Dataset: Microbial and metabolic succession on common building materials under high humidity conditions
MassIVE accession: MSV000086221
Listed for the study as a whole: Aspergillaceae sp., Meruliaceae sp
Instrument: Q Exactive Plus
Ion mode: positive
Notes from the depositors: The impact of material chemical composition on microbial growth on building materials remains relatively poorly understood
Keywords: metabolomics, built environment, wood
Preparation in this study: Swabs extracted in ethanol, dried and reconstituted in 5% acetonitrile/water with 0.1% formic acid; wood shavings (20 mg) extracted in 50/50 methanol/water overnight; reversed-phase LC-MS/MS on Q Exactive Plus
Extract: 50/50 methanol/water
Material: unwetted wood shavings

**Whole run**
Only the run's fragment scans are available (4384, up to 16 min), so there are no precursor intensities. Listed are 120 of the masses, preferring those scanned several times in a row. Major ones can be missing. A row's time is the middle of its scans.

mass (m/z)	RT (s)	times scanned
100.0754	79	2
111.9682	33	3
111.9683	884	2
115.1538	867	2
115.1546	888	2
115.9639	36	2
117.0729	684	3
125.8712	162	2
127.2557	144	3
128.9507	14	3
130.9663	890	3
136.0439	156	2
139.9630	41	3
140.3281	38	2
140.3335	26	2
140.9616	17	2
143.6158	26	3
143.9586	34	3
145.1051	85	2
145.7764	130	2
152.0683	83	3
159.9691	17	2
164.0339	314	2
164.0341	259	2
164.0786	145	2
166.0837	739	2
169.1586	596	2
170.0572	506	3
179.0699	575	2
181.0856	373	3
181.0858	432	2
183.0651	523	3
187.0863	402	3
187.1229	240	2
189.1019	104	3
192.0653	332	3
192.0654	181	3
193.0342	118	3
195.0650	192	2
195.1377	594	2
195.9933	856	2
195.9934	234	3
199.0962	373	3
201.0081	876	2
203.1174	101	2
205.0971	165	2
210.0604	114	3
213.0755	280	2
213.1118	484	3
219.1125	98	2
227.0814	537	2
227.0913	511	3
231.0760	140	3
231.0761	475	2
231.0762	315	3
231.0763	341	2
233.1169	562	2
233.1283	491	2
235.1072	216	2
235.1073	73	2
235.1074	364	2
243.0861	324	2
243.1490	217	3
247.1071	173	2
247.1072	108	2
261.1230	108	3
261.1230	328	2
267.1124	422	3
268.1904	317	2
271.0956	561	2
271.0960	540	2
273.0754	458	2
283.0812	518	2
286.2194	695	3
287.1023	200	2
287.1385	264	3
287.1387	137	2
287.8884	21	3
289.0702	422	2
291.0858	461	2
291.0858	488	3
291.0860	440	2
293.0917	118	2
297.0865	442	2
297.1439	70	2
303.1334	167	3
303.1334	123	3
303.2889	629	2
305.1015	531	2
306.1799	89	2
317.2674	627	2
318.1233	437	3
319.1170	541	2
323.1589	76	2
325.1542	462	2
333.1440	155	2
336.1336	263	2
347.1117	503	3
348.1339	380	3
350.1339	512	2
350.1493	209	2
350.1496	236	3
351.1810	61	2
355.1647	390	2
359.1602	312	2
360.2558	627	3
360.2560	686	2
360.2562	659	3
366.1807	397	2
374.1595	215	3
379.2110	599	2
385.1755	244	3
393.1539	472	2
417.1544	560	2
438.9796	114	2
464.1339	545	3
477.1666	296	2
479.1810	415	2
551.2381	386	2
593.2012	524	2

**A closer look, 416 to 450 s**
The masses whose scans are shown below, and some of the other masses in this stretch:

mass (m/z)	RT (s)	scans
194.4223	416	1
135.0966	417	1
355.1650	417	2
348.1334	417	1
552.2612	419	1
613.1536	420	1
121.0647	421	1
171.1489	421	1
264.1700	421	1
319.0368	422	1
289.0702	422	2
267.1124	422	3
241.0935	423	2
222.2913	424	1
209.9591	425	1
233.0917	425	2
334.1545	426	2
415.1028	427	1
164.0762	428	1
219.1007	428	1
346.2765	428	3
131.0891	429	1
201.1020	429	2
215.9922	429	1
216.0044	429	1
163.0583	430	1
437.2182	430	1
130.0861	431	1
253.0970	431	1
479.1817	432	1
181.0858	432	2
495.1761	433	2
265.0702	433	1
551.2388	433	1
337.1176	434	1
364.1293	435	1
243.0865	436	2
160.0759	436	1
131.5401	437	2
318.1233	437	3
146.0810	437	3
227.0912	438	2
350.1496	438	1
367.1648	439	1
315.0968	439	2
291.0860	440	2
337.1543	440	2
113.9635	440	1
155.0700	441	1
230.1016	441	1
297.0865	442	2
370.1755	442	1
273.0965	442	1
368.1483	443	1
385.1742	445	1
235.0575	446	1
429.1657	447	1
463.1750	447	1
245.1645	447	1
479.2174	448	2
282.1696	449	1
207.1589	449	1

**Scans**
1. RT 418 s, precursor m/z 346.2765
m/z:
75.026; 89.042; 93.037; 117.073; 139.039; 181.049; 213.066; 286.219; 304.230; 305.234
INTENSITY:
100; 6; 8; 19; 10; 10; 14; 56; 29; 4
Neutral losses: C3H6 to 304.230. Ranked ion formulas (unconfirmed): C19H40NO2S+ 0.16.

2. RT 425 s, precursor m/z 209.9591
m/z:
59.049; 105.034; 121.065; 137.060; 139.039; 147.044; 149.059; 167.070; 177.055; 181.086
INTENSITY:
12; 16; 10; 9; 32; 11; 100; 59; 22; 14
No annotation.

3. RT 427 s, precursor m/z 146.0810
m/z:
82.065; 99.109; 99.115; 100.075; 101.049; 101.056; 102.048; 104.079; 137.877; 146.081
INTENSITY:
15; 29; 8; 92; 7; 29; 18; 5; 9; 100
Likely formula C6H11NO3 ([M+H]+, ion C6H12NO3+). Confidence 0.90.
Peak assignments: m/z 146.081 C6H12NO3+ precursor; m/z 100.075 C5H10NO+ (CH2O2 lost); m/z 82.065 C5H8N+ (CH2O2 + H2O lost)

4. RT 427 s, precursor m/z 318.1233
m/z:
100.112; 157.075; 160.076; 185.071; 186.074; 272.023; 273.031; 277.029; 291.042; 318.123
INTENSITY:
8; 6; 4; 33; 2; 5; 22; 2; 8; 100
Tentative composition C19H16N3O2+.

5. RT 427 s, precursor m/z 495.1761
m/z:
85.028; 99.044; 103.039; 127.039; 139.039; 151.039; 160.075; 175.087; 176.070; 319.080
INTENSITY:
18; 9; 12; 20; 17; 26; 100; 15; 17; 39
Fragments with one fitting formula: 127.039 C6H7O3+, 103.039 C4H7O3+, 85.028 C4H5O2+. Ranked ion formulas (unconfirmed): C26H27N2O8+ 0.27.

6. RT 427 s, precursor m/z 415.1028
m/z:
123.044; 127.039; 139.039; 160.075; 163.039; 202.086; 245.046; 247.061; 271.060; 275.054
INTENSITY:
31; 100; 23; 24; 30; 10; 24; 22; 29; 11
Likely formula C21H18O9 ([M+H]+, ion C21H19O9+). Confidence 0.96.
Peak assignments: m/z 275.054 C14H11O6+; m/z 271.060 C15H11O5+; m/z 247.061 C13H11O5+; m/z 163.039 C9H7O3+; m/z 139.039 C7H7O3+; m/z 127.039 C6H7O3+; m/z 123.044 C7H7O2+
Chance of each structure for C21H18O9 [M+H]+: 0.47 Prodelphinidin B6, Oc1cc(O)c(C2c3c(O)cc(O)cc3OC(c3ccc(O)c(O)c3)C2O)c(O)c1; 0.11 Oc1cc(O)cc(OC2c3c(O)cc(O)cc3OC(c3ccc(O)c(O)c3)C2O)c1; 0.05 Oc1cc(O)c(C2c3ccc(O)c(O)c3OC(c3ccc(O)c(O)c3)C2O)c(O)c1; 0.04 O=C1CC(=O)C2C(=O)C1C(c1ccc(O)c(O)c1)C(O)C2c1c(O)cc(O)cc1O; 0.33 none of these

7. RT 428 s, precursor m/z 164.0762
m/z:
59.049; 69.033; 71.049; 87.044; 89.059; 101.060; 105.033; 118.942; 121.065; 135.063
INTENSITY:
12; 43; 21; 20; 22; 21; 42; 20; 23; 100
Unassigned.

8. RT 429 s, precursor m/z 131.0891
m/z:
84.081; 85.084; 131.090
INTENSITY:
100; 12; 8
Likely formula C6H11NO2 ([M+H]+, ion C6H12NO2+). Confidence 0.89. Class: Carboxylic acids and derivatives. The selected precursor is its M+1 isotope peak.

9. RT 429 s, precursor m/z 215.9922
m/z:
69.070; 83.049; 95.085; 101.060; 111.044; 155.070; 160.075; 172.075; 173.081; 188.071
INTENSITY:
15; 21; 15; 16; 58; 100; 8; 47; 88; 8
Unknown.

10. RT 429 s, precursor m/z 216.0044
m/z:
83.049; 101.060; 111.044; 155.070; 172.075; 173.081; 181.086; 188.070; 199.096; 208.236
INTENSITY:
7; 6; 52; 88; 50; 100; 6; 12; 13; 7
Unassigned.

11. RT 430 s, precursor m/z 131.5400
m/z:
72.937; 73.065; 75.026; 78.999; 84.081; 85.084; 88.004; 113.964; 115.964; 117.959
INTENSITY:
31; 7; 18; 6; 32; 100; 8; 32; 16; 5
No confident match or formula.

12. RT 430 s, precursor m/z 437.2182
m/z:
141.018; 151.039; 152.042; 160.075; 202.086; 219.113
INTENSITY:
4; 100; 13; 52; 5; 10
Tentative composition C24H29N4O4+. Confidence 0.63.
Peak assignments: m/z 219.113 C12H15N2O2+; m/z 202.086 C12H12NO2+; m/z 160.075 C10H10NO+; m/z 151.039 C8H7O3+; m/z 141.018 C6H5O4+

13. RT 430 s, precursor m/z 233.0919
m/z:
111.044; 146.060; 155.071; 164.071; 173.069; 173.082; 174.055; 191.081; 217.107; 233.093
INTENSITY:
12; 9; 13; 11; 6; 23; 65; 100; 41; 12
Likely formula C12H12N2O3 ([M+H]+, ion C12H13N2O3+). Confidence 0.73.
Peak assignments: m/z 233.093 C12H13N2O3+ precursor; m/z 191.081 C10H11N2O2+ (C2H2O lost); m/z 174.055 C10H8NO2+ (C2H5NO lost); m/z 173.082 C11H11NO+•; m/z 164.071 C9H10NO2+ (C3H3NO lost); m/z 155.071 C8H11O3+ (C4H2N2 lost); m/z 146.060 C9H8NO+ (C3H5NO2 lost); m/z 111.044 C6H7O2+

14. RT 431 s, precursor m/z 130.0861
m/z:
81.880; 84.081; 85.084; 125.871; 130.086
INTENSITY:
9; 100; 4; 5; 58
Likely formula C6H11NO2 ([M+H]+, ion C6H12NO2+). Confidence 0.95.
Peak assignments: m/z 130.086 C6H12NO2+ precursor; m/z 84.081 C5H10N+ (CH2O2 lost)

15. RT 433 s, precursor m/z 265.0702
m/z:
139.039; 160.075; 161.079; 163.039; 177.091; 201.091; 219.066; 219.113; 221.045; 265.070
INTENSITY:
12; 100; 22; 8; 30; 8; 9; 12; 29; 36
Ion formula C13H13O6+; adduct and structure open. A better scan would help confirm this. Much of the strong signal is not assigned to this ion.

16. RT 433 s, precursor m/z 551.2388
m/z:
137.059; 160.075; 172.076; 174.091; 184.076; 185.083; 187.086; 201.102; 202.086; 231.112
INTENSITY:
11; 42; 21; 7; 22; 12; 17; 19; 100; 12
Ranked ion formulas (unconfirmed): C30H35N2O8+ 0.10.

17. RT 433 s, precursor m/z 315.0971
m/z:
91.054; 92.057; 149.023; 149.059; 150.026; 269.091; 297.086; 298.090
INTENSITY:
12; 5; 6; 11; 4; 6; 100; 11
Likely formula C16H14N2O5 ([M+H]+, ion C16H15N2O5+). Confidence 0.83.
Peak assignments: m/z 297.086 C16H13N2O4+ (H2O lost); m/z 269.091 C15H13N2O3+ (CH2O2 lost); m/z 149.059 C9H9O2+; m/z 149.023 C8H5O3+; m/z 91.054 C7H7+

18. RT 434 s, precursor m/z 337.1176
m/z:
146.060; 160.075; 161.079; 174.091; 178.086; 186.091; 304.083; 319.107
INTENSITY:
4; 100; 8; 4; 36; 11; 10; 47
Likely formula C19H16N2O4 ([M+H]+, ion C19H17N2O4+). Confidence 0.80.
Peak assignments: m/z 319.107 C19H15N2O3+ (H2O lost); m/z 304.083 C18H12N2O3+•; m/z 186.091 C12H12NO+; m/z 178.086 C10H12NO2+; m/z 174.091 C11H12NO+; m/z 160.075 C10H10NO+; m/z 146.060 C9H8NO+
Chance of each structure for C19H16N2O4 [M+H]+: 0.11 COc1ccc2c(c1)c(C=C1OC(=O)c3c1cc(C)[nH]c3=O)cn2C; 0.89 none of these

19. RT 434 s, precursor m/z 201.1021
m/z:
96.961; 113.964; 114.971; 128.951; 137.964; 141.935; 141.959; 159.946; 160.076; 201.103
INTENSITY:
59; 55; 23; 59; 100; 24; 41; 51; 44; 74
Tentative composition C12H13N2O+. Much of the strong signal is not assigned to this ion.

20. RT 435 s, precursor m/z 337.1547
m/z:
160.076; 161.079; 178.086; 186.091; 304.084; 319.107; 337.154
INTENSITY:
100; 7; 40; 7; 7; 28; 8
Ion formula C20H21N2O3+; adduct and structure open. Confidence 0.97.
Peak assignments: m/z 337.154 C20H21N2O3+ precursor; m/z 186.091 C12H12NO+; m/z 178.086 C10H12NO2+; m/z 160.076 C10H10NO+

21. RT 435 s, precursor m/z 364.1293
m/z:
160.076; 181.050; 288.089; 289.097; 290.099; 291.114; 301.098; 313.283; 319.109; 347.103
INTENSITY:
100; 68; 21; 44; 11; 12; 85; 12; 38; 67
Neutral losses: NH3 to 347.103, CH3NO to 319.109, C2H5NO2 to 289.097. Ranked ion formulas (unconfirmed): C15H23N3NaO4S+ 0.64. The first would be C15H23N3O4S as [M+Na]+. Under C15H23N3NaO4S+: fragments: 347.103 C15H20N2NaO4S+, 319.109 C14H20N2NaO3S+, 301.098 C14H18N2NaO2S+, 289.097 C13H18N2NaO2S+, 181.050 C9H9O4+, 160.076 C10H10NO+.

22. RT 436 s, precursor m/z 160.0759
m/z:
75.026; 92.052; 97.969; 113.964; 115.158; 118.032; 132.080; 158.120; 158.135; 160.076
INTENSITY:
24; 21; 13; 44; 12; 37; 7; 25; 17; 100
Tentative composition C10H10NO+. Possibly formed in the source. Much of the strong signal is not assigned to this ion.

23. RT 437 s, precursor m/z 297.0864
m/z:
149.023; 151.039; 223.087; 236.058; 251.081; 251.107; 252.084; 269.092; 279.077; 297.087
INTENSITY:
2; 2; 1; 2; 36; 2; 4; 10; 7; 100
Ion formula C16H13N2O4+; adduct and structure open. Confidence 1.00.
Peak assignments: m/z 297.087 C16H13N2O4+ precursor; m/z 279.077 C16H11N2O3+ (H2O lost); m/z 269.092 C15H13N2O3+ (CO lost); m/z 251.081 C15H11N2O2+ (CH2O2 lost); m/z 223.087 C14H11N2O+ (C2H2O3 lost); m/z 151.039 C8H7O3+; m/z 149.023 C8H5O3+

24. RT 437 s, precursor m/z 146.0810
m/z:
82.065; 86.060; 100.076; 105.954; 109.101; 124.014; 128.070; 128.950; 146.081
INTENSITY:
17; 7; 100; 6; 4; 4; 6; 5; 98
Likely formula C6H11NO3 ([M+H]+, ion C6H12NO3+). Confidence 0.98.
Peak assignments: m/z 146.081 C6H12NO3+ precursor; m/z 128.070 C6H10NO2+ (H2O lost); m/z 100.076 C5H10NO+ (CH2O2 lost); m/z 86.060 C4H8NO+ (C2H4O2 lost); m/z 82.065 C5H8N+ (CH2O2 + H2O lost)
Chance of each structure for C6H11NO3 [M+H]+: 0.07 CN1CC(O)CC1C(=O)O; 0.06 O=C(O)C1CCC(O)CN1; 0.87 none of these

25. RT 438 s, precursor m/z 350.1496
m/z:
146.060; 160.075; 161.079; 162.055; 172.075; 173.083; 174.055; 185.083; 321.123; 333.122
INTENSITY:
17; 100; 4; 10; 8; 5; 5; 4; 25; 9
Tentative composition C20H20N3O3+. Confidence 0.68.
Peak assignments: m/z 333.122 C20H17N2O3+ (NH3 lost); m/z 321.123 C19H17N2O3+ (CH3N lost); m/z 174.055 C10H8NO2+; m/z 172.075 C11H10NO+; m/z 162.055 C9H8NO2+; m/z 160.075 C10H10NO+; m/z 146.060 C9H8NO+

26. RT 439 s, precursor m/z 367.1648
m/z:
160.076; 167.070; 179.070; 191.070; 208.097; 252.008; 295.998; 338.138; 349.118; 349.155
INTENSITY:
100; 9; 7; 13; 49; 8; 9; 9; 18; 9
Likely formula C21H22N2O4 ([M+H]+, ion C21H23N2O4+). Confidence 0.82.
Peak assignments: m/z 349.155 C21H21N2O3+ (H2O lost); m/z 338.138 C20H20NO4+ (CH3N lost); m/z 208.097 C11H14NO3+; m/z 191.070 C11H11O3+; m/z 179.070 C10H11O3+; m/z 167.070 C9H11O3+; m/z 160.076 C10H10NO+

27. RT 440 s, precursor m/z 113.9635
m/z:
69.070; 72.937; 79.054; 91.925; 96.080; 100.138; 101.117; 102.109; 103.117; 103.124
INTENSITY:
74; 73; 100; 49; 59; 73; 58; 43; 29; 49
No confident match or formula.

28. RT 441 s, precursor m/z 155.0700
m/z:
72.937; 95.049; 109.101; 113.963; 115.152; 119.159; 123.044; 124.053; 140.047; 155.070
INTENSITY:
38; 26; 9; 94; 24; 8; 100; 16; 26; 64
Ion formula C8H11O3+; adduct and structure open. Possibly formed in the source. Confidence 1.00.
Peak assignments: m/z 155.070 C8H11O3+ precursor; m/z 140.047 C7H8O3+•; m/z 124.053 C7H8O2+•; m/z 123.044 C7H7O2+ (CH4O lost); m/z 95.049 C6H7O+ (C2H4O2 lost)

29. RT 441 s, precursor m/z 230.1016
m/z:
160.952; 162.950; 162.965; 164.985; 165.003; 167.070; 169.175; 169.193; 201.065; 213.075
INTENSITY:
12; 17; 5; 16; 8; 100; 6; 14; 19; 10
Tentative composition C10H16NO5+. Confidence 0.78.
Peak assignments: m/z 213.075 C10H13O5+ (NH3 lost); m/z 167.070 C9H11O3+ (CH5NO2 lost)

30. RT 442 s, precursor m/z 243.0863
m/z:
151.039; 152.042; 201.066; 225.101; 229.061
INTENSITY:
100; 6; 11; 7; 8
Likely formula C11H14O6 ([M+H]+, ion C11H15O6+). Confidence 0.83. Class: Benzene and substituted derivatives.
Peak assignments: m/z 151.039 C8H7O3+ (C3H8O3 lost)
Chance of each structure for C11H14O6 [M+H]+: 0.13 Hydroxypropan-2', 3'-diol orsellinate, Cc1cc(O)cc(O)c1C(=O)OCC(O)CO; 0.04 2-(2,4-dihydroxy-6-methylbenzoyl)-glycerol, Cc1cc(O)cc(O)c1C(=O)OC(CO)CO; 0.83 none of these

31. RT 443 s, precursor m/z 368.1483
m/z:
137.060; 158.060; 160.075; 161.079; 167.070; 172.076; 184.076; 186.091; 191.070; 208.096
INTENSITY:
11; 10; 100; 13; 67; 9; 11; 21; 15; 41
Tentative composition C21H22NO5+. Confidence 0.53.
Peak assignments: m/z 208.096 C11H14NO3+; m/z 191.070 C11H11O3+; m/z 186.091 C12H12NO+; m/z 184.076 C12H10NO+; m/z 172.076 C11H10NO+; m/z 167.070 C9H11O3+; m/z 160.075 C10H10NO+; m/z 158.060 C10H8NO+; m/z 137.060 C8H9O2+

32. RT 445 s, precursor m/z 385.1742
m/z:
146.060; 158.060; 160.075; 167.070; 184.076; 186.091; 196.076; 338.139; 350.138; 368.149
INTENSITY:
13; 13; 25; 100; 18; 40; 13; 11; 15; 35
Likely formula C21H24N2O5 ([M+H]+, ion C21H25N2O5+). Confidence 0.83.
Peak assignments: m/z 368.149 C21H22NO5+ (NH3 lost); m/z 350.138 C21H20NO4+ (H2O + NH3 lost); m/z 338.139 C20H20NO4+ (CH5NO lost); m/z 196.076 C13H10NO+; m/z 186.091 C12H12NO+; m/z 184.076 C12H10NO+; m/z 167.070 C9H11O3+; m/z 160.075 C10H10NO+; m/z 158.060 C10H8NO+; m/z 146.060 C9H8NO+

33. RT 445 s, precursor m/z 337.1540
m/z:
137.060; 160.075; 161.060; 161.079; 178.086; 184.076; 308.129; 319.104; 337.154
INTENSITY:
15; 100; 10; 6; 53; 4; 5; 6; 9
Ion formula C20H21N2O3+; adduct and structure open. Confidence 0.97.
Peak assignments: m/z 337.154 C20H21N2O3+ precursor; m/z 308.129 C19H18NO3+ (CH3N lost); m/z 184.076 C12H10NO+; m/z 178.086 C10H12NO2+; m/z 161.060 C10H9O2+; m/z 160.075 C10H10NO+; m/z 137.060 C8H9O2+

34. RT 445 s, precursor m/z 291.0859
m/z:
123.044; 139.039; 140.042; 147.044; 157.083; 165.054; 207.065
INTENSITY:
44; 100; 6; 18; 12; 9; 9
Putatively epicatechin (C15H14O6, [M+H]+): Oc1cc(O)c2c(c1)OC(c1ccc(O)c(O)c1)C(O)C2 The spectrum does not separate it from 3`,4,4`,5,7-Pentahydroxyflavan (Oc1cc(O)c2c(c1)OC(c1ccc(O)c(O)c1)CC2O).
Peak assignments: m/z 207.065 C11H11O4+ (C4H4O2 lost); m/z 165.054 C9H9O3+; m/z 147.044 C9H7O2+; m/z 139.039 C7H7O3+; m/z 123.044 C7H7O2+

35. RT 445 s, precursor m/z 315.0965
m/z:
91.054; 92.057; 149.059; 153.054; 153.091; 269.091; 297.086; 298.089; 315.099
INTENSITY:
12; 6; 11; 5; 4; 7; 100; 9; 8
Likely formula C16H14N2O5 ([M+H]+, ion C16H15N2O5+). Confidence 0.83.
Peak assignments: m/z 315.099 C16H15N2O5+ precursor; m/z 297.086 C16H13N2O4+ (H2O lost); m/z 269.091 C15H13N2O3+ (CH2O2 lost); m/z 153.054 C8H9O3+; m/z 149.059 C9H9O2+; m/z 91.054 C7H7+

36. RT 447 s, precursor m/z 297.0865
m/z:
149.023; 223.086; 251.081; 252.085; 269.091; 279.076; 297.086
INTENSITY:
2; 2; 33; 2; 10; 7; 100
Ion formula C16H13N2O4+; adduct and structure open. Confidence 1.00.
Peak assignments: m/z 297.086 C16H13N2O4+ precursor; m/z 279.076 C16H11N2O3+ (H2O lost); m/z 269.091 C15H13N2O3+ (CO lost); m/z 251.081 C15H11N2O2+ (CH2O2 lost); m/z 223.086 C14H11N2O+ (C2H2O3 lost); m/z 149.023 C8H5O3+

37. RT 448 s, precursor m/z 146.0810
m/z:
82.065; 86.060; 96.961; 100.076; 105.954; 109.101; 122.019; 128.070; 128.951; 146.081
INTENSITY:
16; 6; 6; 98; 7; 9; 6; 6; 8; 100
Likely formula C6H11NO3 ([M+H]+, ion C6H12NO3+). Confidence 0.97.
Peak assignments: m/z 146.081 C6H12NO3+ precursor; m/z 128.070 C6H10NO2+ (H2O lost); m/z 100.076 C5H10NO+ (CH2O2 lost); m/z 86.060 C4H8NO+ (C2H4O2 lost); m/z 82.065 C5H8N+ (CH2O2 + H2O lost)
Chance of each structure for C6H11NO3 [M+H]+: 0.07 CN1CC(O)CC1C(=O)O; 0.06 O=C(O)C1CCC(O)CN1; 0.87 none of these

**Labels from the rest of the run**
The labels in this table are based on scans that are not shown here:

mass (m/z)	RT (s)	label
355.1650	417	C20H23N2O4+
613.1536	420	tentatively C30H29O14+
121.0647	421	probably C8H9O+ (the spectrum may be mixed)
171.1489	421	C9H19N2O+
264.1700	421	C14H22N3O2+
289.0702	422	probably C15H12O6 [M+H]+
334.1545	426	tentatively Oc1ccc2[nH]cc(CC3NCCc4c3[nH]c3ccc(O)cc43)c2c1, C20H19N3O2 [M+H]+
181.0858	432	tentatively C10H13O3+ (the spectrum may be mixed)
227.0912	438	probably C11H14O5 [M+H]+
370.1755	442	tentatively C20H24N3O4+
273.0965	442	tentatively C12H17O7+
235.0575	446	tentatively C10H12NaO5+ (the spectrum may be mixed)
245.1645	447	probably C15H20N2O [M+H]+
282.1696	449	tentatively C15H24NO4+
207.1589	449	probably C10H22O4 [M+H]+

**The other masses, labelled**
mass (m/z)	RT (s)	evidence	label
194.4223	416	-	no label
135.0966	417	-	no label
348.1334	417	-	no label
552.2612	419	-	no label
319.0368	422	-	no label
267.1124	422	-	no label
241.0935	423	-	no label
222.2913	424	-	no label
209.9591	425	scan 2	no label
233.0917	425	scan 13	probably C12H12N2O3 [M+H]+
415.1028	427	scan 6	probably C21H18O9 [M+H]+
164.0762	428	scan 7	no label
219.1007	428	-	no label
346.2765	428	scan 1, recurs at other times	no label (perhaps background, or a peak's tail)
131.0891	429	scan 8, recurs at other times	perhaps an isotope peak of C6H12NO2+ (perhaps background, or a peak's tail)
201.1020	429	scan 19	tentatively C12H13N2O+ (the spectrum may be mixed)
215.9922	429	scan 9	no label
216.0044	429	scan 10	no label
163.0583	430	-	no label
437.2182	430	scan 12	tentatively C24H29N4O4+
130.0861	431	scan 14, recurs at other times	probably C6H11NO2 [M+H]+ (perhaps background, or a peak's tail)
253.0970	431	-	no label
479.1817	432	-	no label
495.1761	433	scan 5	no label
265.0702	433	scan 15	probably C13H13O6+ (the spectrum may be mixed)
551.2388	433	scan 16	no label
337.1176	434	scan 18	probably C19H16N2O4 [M+H]+
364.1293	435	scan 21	no label
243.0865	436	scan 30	probably C11H14O6 [M+H]+
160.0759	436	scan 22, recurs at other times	tentatively C10H10NO+ (the spectrum may be mixed) (perhaps background, or a peak's tail)
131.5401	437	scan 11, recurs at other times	no label (perhaps background, or a peak's tail)
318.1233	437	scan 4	tentatively C19H16N3O2+
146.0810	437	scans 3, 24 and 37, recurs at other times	probably C6H11NO3 [M+H]+ (perhaps background, or a peak's tail)
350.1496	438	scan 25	tentatively C20H20N3O3+
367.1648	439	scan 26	probably C21H22N2O4 [M+H]+
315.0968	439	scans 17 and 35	probably C16H14N2O5 [M+H]+
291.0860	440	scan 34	putatively epicatechin or an isomer, C15H14O6 [M+H]+
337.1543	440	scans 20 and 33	C20H21N2O3+
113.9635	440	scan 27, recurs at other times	no label (perhaps background, or a peak's tail)
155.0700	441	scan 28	C8H11O3+
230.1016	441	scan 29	tentatively C10H16NO5+
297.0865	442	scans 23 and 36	C16H13N2O4+
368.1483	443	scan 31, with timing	probably [M+H-NH3]+ of the molecule that gives 385.1742 (C21H24N2O5)
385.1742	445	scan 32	probably C21H24N2O5 [M+H]+
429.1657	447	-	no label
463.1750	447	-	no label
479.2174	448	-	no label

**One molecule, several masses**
- At 445 s, 2 masses probably come from one molecule, C21H24N2O5: 385.1742 [M+H]+ and 368.1483 [M+H-NH3]+.